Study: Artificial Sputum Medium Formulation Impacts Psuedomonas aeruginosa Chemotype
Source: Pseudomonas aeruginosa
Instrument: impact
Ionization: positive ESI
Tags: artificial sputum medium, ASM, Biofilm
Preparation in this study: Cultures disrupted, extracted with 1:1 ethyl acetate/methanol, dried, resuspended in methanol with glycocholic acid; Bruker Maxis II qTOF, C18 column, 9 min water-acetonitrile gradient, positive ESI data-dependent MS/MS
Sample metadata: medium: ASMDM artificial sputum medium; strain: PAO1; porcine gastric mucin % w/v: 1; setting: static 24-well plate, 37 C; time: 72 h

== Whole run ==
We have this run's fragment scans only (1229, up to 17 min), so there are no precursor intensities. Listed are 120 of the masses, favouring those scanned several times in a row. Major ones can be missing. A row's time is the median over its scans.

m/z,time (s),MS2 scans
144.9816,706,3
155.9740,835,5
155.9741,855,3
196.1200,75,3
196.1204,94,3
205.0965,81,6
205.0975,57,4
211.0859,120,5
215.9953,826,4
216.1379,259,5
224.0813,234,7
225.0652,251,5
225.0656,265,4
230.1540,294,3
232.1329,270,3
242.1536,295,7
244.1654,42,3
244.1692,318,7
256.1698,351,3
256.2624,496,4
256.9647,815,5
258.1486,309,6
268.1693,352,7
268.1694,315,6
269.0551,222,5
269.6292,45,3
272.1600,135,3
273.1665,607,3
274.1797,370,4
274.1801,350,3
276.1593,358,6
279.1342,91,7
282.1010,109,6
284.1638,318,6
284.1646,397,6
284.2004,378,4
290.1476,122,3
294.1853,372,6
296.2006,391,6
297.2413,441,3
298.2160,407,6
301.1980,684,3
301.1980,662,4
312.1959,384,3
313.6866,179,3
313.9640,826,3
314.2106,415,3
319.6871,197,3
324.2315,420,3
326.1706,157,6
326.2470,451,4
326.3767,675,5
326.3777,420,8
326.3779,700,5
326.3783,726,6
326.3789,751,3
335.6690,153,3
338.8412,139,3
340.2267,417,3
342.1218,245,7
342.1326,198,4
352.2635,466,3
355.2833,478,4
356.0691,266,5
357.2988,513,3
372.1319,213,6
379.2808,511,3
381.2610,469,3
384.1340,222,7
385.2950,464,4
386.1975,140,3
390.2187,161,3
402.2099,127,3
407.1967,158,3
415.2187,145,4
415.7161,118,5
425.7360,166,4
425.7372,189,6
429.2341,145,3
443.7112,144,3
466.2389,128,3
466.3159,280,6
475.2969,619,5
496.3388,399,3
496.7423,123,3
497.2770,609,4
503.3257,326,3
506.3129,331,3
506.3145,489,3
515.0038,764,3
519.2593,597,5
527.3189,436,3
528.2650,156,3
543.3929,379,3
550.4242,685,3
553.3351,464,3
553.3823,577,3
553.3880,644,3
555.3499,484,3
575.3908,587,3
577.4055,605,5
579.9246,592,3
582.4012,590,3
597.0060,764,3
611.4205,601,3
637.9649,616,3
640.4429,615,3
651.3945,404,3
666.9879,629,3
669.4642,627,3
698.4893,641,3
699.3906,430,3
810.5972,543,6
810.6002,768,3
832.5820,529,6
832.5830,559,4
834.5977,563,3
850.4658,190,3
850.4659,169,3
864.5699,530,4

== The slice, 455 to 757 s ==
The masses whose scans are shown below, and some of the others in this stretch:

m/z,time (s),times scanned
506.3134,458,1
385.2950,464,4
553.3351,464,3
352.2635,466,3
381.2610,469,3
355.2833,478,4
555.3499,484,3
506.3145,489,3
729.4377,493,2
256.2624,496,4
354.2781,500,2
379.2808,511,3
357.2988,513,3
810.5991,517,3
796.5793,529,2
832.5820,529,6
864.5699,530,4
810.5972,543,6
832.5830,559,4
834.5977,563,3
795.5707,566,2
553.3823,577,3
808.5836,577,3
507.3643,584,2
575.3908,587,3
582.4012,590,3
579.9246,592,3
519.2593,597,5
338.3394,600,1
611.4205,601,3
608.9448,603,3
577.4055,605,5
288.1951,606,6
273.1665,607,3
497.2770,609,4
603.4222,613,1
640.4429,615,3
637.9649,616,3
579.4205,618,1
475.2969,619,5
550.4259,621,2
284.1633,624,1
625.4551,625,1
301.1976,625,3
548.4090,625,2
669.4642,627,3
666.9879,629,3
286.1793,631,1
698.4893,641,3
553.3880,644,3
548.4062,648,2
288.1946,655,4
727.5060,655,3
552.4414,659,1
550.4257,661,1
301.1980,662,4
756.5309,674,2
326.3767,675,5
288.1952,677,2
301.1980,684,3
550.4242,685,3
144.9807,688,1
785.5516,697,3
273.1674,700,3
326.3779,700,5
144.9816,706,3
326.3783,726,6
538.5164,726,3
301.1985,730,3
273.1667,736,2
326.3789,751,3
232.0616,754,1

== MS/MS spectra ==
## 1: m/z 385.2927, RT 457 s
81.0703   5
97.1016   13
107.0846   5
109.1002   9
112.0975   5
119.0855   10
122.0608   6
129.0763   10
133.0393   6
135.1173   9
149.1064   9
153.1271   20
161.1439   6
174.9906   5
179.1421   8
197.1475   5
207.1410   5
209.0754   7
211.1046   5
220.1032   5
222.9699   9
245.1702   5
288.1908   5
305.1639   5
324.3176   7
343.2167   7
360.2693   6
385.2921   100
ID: Ion formula probably C22H41O5+. A better scan would help confirm this.

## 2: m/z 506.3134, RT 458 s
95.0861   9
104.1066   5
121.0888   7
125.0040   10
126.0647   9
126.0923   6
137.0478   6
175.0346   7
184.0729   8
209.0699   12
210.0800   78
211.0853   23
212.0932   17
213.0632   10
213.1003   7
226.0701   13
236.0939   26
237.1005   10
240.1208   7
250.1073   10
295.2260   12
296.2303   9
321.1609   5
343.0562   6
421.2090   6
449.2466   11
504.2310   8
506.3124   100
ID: Low-mass fragments fit 104.1066 C5H14NO+, 95.0861 C7H11+.

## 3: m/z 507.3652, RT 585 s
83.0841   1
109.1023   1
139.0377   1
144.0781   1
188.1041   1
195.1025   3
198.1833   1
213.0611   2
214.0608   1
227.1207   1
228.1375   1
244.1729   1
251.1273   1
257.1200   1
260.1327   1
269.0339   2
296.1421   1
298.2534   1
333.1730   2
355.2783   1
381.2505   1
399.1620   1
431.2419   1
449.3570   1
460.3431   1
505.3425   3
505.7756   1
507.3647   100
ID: Ion formula probably C28H52NaO6+. A better scan would help confirm this.

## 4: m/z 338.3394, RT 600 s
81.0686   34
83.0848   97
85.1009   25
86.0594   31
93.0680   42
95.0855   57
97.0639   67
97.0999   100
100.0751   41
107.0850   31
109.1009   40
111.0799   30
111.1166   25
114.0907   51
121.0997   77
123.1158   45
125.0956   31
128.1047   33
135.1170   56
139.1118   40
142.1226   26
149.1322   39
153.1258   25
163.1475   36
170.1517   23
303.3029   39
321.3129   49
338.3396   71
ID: Precursor loses NH3 to 321.3129, H2O + NH3 to 303.3029. C22H44NO+; most likely C22H43NO as [M+H]+. No structure assigned. Class: Fatty Acyls.

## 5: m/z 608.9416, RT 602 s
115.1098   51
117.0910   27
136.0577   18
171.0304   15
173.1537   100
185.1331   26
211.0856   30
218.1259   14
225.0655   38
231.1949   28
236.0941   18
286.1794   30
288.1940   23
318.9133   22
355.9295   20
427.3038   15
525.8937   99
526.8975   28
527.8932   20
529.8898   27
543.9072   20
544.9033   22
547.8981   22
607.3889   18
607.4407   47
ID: Low-mass fragments fit 173.1537 C10H21O2+, 117.0910 C6H13O2+.

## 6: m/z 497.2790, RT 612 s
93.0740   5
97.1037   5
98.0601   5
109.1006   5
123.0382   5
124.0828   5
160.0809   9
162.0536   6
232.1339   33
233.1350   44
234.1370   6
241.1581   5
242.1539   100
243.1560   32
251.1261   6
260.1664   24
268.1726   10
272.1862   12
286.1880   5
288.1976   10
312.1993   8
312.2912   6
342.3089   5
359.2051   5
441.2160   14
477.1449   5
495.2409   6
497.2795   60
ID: Precursor loses C4H8 to 441.2160. Tentatively Cc1c(C)c(S(=O)(=O)NC(N)=NCCCC(N)C(=O)OC(C)(C)C)c(C)c2c1OC(C)(C)CC2 (C24H40N4O5S, [M+H]+). A better scan would help confirm this.
Chance of each structure for C24H40N4O5S [M+H]+: Cc1c(C)c(S(=O)(=O)NC(N)=NCCCC(N)C(=O)OC(C)(C)C)c(C)c2c1OC(C)(C)CC2, p=57% | something else, p=43%

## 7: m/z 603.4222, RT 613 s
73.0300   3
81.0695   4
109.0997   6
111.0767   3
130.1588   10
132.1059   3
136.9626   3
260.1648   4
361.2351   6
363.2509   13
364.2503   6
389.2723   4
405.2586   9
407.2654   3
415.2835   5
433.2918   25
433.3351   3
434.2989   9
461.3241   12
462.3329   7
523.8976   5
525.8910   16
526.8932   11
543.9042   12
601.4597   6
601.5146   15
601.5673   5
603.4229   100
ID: Ion formula probably C36H59O7+. A better scan would help confirm this.

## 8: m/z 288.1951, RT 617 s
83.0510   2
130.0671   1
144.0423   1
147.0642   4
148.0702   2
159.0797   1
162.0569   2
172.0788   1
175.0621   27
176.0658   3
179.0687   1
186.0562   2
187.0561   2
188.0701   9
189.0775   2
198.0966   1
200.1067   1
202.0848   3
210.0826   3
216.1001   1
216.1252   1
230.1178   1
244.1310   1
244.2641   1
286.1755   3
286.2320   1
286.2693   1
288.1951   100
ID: The ion is C18H26NO2+. A better scan would help confirm this.

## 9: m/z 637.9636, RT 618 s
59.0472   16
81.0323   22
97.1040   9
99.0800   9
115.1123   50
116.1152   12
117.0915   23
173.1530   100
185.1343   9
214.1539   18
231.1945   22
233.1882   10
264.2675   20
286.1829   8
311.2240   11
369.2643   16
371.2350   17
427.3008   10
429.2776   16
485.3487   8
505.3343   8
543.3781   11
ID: Low-mass fragments fit 117.0915 C6H13O2+, 115.1123 C7H15O+.

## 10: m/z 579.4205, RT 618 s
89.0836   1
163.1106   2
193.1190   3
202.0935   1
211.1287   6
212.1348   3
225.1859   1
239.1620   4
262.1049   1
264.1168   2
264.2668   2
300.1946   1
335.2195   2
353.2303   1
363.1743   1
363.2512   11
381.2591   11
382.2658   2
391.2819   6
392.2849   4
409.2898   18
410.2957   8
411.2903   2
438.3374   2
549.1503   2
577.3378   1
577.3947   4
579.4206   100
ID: Not annotated.

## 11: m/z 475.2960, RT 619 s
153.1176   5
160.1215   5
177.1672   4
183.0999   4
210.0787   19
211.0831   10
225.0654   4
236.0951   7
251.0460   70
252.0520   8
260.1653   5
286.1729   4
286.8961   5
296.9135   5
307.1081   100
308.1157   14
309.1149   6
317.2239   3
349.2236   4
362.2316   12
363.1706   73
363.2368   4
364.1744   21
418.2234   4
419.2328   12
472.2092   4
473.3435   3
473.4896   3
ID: Precursor loses C4H8 to 419.2328. Tentatively bis(2,4-ditert-butylphenyl) hydrogen phosphate, CC(C)(C)c1ccc(OP(=O)(O)Oc2ccc(C(C)(C)C)cc2C(C)(C)C)c(C(C)(C)C)c1 (C28H43O4P, [M+H]+). Class: Organic phosphoric acids and derivatives.
Chance of each structure for C28H43O4P [M+H]+: bis(2,4-ditert-butylphenyl) hydrogen phosphate, CC(C)(C)c1ccc(OP(=O)(O)Oc2ccc(C(C)(C)C)cc2C(C)(C)C)c(C(C)(C)C)c1, p=68% | something else, p=32%

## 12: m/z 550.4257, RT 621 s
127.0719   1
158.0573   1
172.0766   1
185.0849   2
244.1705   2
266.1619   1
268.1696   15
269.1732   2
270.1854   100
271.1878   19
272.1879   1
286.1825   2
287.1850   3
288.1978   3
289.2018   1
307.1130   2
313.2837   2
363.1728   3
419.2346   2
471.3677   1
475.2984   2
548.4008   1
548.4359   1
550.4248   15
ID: Ion formula probably C36H56NO3+.
Chance of each structure for C36H55NO3 [M+H]+: CCCCCC=CCC=CCCCCCCCC(=O)OCCCCCCCCCc1cc(=O)c2ccccc2[nH]1 (in silico), p=11% | something else, p=89%

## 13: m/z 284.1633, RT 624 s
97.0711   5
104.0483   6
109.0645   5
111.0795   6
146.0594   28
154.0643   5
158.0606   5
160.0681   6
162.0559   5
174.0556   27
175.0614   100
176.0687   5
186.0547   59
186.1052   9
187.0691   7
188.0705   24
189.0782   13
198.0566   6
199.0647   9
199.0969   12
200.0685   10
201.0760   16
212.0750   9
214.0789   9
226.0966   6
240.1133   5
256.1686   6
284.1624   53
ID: Ion formula probably C18H22NO2+. A better scan would help confirm this.

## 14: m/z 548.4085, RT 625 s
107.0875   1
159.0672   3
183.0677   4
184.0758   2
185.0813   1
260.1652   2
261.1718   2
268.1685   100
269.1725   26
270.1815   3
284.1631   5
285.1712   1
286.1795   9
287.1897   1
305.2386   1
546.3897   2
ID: Ion formula probably C36H54NO3+.

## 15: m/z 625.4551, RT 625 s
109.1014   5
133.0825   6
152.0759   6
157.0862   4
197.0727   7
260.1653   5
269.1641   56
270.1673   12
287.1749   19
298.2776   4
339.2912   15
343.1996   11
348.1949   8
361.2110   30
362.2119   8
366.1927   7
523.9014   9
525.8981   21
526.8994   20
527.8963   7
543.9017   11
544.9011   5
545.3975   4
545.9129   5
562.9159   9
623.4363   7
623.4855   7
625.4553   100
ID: Low-mass fragments fit 157.0862 C8H13O3+, 109.1014 C8H13+.

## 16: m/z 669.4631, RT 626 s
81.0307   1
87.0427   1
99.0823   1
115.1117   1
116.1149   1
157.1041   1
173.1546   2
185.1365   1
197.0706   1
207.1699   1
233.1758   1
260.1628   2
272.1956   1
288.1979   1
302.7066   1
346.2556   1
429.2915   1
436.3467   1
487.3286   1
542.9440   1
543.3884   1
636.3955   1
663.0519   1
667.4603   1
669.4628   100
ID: Low-mass fragments fit 115.1117 C7H15O+, 87.0427 C4H7O2+.

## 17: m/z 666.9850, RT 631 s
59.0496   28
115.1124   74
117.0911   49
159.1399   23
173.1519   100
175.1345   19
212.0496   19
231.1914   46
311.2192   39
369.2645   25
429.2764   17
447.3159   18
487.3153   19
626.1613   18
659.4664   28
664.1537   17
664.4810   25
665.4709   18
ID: Low-mass fragments fit 117.0911 C6H13O2+, 115.1124 C7H15O+, 59.0496 C3H7O+.

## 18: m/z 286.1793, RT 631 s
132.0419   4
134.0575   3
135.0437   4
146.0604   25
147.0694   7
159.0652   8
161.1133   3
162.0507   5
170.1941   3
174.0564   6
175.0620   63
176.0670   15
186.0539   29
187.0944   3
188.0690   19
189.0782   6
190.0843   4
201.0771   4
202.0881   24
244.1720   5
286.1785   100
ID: C18H24NO2+; most likely C18H23NO2 as [M+H]+. No structure assigned. A better scan would help confirm this.
Chance of each structure for C18H23NO2 [M+H]+: 1-hydroxy-2-(non-1-en-1-yl)quinolin-4-one, CCCCCCCC=Cc1cc(=O)c2ccccc2n1O, p=26% | CCCCCCCC=Cc1[nH]c2ccccc2c(=O)c1O (in silico), p=10% | something else, p=64%

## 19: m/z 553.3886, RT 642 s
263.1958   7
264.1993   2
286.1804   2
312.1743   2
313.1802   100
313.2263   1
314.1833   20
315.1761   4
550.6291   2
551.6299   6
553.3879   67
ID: C30H58NaO5S+; most likely C30H58O5S as [M+Na]+. No structure assigned.
Chance of each structure for C30H58O5S [M+Na]+: Didodecyl 3,3'-sulphinylbispropionate, CCCCCCCCCCCCOC(=O)CC[S+]([O-])CCC(=O)OCCCCCCCCCCCC, p=37% | something else, p=63%

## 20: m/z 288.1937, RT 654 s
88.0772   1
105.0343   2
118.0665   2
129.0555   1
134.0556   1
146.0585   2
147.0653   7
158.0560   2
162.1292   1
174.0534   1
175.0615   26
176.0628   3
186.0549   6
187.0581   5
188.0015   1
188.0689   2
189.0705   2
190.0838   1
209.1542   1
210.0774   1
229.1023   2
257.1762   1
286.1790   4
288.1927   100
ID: The ion is C18H26NO2+. A better scan would help confirm this.

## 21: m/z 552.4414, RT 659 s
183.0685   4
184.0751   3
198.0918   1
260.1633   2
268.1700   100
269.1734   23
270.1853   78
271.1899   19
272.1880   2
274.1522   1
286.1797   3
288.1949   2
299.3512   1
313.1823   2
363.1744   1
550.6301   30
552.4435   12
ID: Ion formula probably C36H58NO3+.

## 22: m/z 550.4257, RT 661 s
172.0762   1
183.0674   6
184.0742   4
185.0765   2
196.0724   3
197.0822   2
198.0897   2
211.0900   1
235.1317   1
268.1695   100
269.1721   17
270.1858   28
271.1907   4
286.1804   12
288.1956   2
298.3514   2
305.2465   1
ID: Ion formula probably C36H56NO3+.

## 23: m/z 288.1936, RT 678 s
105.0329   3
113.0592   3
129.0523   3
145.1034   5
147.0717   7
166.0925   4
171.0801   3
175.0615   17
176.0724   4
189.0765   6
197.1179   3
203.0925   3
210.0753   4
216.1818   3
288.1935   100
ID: The ion is C18H26NO2+. A better scan would help confirm this.

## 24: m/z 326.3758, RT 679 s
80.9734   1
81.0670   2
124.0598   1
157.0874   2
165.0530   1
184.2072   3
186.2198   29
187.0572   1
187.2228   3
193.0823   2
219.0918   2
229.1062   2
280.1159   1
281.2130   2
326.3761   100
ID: C22H48N+; most likely C22H48N as [M]+. No structure assigned. Class: Organonitrogen compounds.

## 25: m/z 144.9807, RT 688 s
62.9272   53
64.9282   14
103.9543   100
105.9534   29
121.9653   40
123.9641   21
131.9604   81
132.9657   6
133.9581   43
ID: Reads as inorganic or metal-containing ion.

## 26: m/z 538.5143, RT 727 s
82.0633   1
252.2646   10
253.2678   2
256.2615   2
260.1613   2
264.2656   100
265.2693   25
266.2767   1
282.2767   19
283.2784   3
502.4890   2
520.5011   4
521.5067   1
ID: The ion is C34H68NO3+. A better scan would help confirm this. Much of the strong signal is not assigned to this ion.

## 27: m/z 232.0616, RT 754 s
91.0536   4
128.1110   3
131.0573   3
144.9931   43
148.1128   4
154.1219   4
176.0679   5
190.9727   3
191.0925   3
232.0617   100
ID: Likely 3[N-Morpholino]propane sulfonic acid, O=S(=O)(O)CCCN1CCOCC1 (C7H15NO4S, [M+Na]+). A better scan would help confirm this.
Chance of each structure for C7H15NO4S [M+Na]+: 3[N-Morpholino]propane sulfonic acid, O=S(=O)(O)CCCN1CCOCC1, p=85% | something else, p=15%

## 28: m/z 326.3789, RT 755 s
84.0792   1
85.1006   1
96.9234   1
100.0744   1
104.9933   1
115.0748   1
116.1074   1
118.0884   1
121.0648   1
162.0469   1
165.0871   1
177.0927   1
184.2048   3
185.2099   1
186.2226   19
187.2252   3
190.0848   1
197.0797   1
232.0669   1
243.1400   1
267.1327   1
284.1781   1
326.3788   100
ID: Ion formula probably C22H48N+.

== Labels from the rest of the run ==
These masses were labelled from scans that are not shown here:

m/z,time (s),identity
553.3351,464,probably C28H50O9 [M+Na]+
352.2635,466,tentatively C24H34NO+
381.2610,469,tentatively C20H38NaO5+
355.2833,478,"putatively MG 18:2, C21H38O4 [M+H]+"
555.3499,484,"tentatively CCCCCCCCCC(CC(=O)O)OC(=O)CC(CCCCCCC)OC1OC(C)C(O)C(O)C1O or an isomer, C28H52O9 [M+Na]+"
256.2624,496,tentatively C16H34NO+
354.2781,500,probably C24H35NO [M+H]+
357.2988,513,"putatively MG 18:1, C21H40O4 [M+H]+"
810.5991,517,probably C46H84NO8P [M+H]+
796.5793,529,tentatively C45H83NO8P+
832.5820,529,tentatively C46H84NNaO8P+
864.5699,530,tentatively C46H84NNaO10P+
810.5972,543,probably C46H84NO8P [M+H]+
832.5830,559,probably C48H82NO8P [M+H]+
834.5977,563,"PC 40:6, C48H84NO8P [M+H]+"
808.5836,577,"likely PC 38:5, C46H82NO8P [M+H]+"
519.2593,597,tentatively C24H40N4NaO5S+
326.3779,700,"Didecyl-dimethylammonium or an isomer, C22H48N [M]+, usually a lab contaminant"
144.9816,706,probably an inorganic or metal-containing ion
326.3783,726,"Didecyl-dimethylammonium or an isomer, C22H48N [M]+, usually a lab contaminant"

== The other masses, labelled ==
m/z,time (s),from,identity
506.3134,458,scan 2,unknown
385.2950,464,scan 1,tentatively C22H41O5+
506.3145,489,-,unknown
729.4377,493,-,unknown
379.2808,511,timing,probably [M+Na]+ of the molecule that gives 357.2988 (putatively MG 18:1)
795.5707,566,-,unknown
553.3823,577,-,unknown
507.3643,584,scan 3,tentatively C28H52NaO6+
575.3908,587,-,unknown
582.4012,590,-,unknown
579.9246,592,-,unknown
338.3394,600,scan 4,probably C22H43NO [M+H]+
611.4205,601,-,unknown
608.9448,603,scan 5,unknown
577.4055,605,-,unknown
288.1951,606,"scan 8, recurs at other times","probably C18H26NO2+ (perhaps background, or a peak's tail)"
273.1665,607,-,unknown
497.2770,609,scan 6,"tentatively Cc1c(C)c(S(=O)(=O)NC(N)=NCCCC(N)C(=O)OC(C)(C)C)c(C)c2c1OC(C)(C)CC2, C24H40N4O5S [M+H]+"
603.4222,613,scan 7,tentatively C36H59O7+
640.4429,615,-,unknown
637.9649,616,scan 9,unknown
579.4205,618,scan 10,unknown
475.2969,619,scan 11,"tentatively bis(2,4-ditert-butylphenyl) hydrogen phosphate, C28H43O4P [M+H]+, usually a lab contaminant"
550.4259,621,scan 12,tentatively C36H56NO3+
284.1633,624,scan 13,tentatively C18H22NO2+
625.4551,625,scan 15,unknown
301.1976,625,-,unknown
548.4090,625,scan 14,tentatively C36H54NO3+
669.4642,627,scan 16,unknown
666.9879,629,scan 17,unknown
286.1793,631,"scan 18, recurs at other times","probably C18H23NO2 [M+H]+ (perhaps background, or a peak's tail)"
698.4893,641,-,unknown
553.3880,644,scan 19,probably C30H58O5S [M+Na]+
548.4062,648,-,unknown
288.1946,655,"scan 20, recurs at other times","probably C18H26NO2+ (perhaps background, or a peak's tail)"
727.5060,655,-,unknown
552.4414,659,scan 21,tentatively C36H58NO3+
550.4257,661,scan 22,tentatively C36H56NO3+
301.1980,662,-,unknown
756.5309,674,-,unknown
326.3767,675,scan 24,probably C22H48N [M]+
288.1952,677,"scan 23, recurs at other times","probably C18H26NO2+ (perhaps background, or a peak's tail)"
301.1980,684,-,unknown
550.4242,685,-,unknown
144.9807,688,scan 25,probably an inorganic or metal-containing ion
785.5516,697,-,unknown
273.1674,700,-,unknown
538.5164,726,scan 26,probably C34H68NO3+ (the spectrum may be mixed)
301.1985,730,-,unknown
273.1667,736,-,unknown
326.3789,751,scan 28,tentatively C22H48N+
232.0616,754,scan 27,"likely 3[N-Morpholino]propane sulfonic acid, C7H15NO4S [M+Na]+, usually a lab contaminant"

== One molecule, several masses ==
- At 513 s, 2 masses probably come from one molecule, putatively MG 18:1 (C21H40O4): 357.2988 [M+H]+ and 379.2808 [M+Na]+.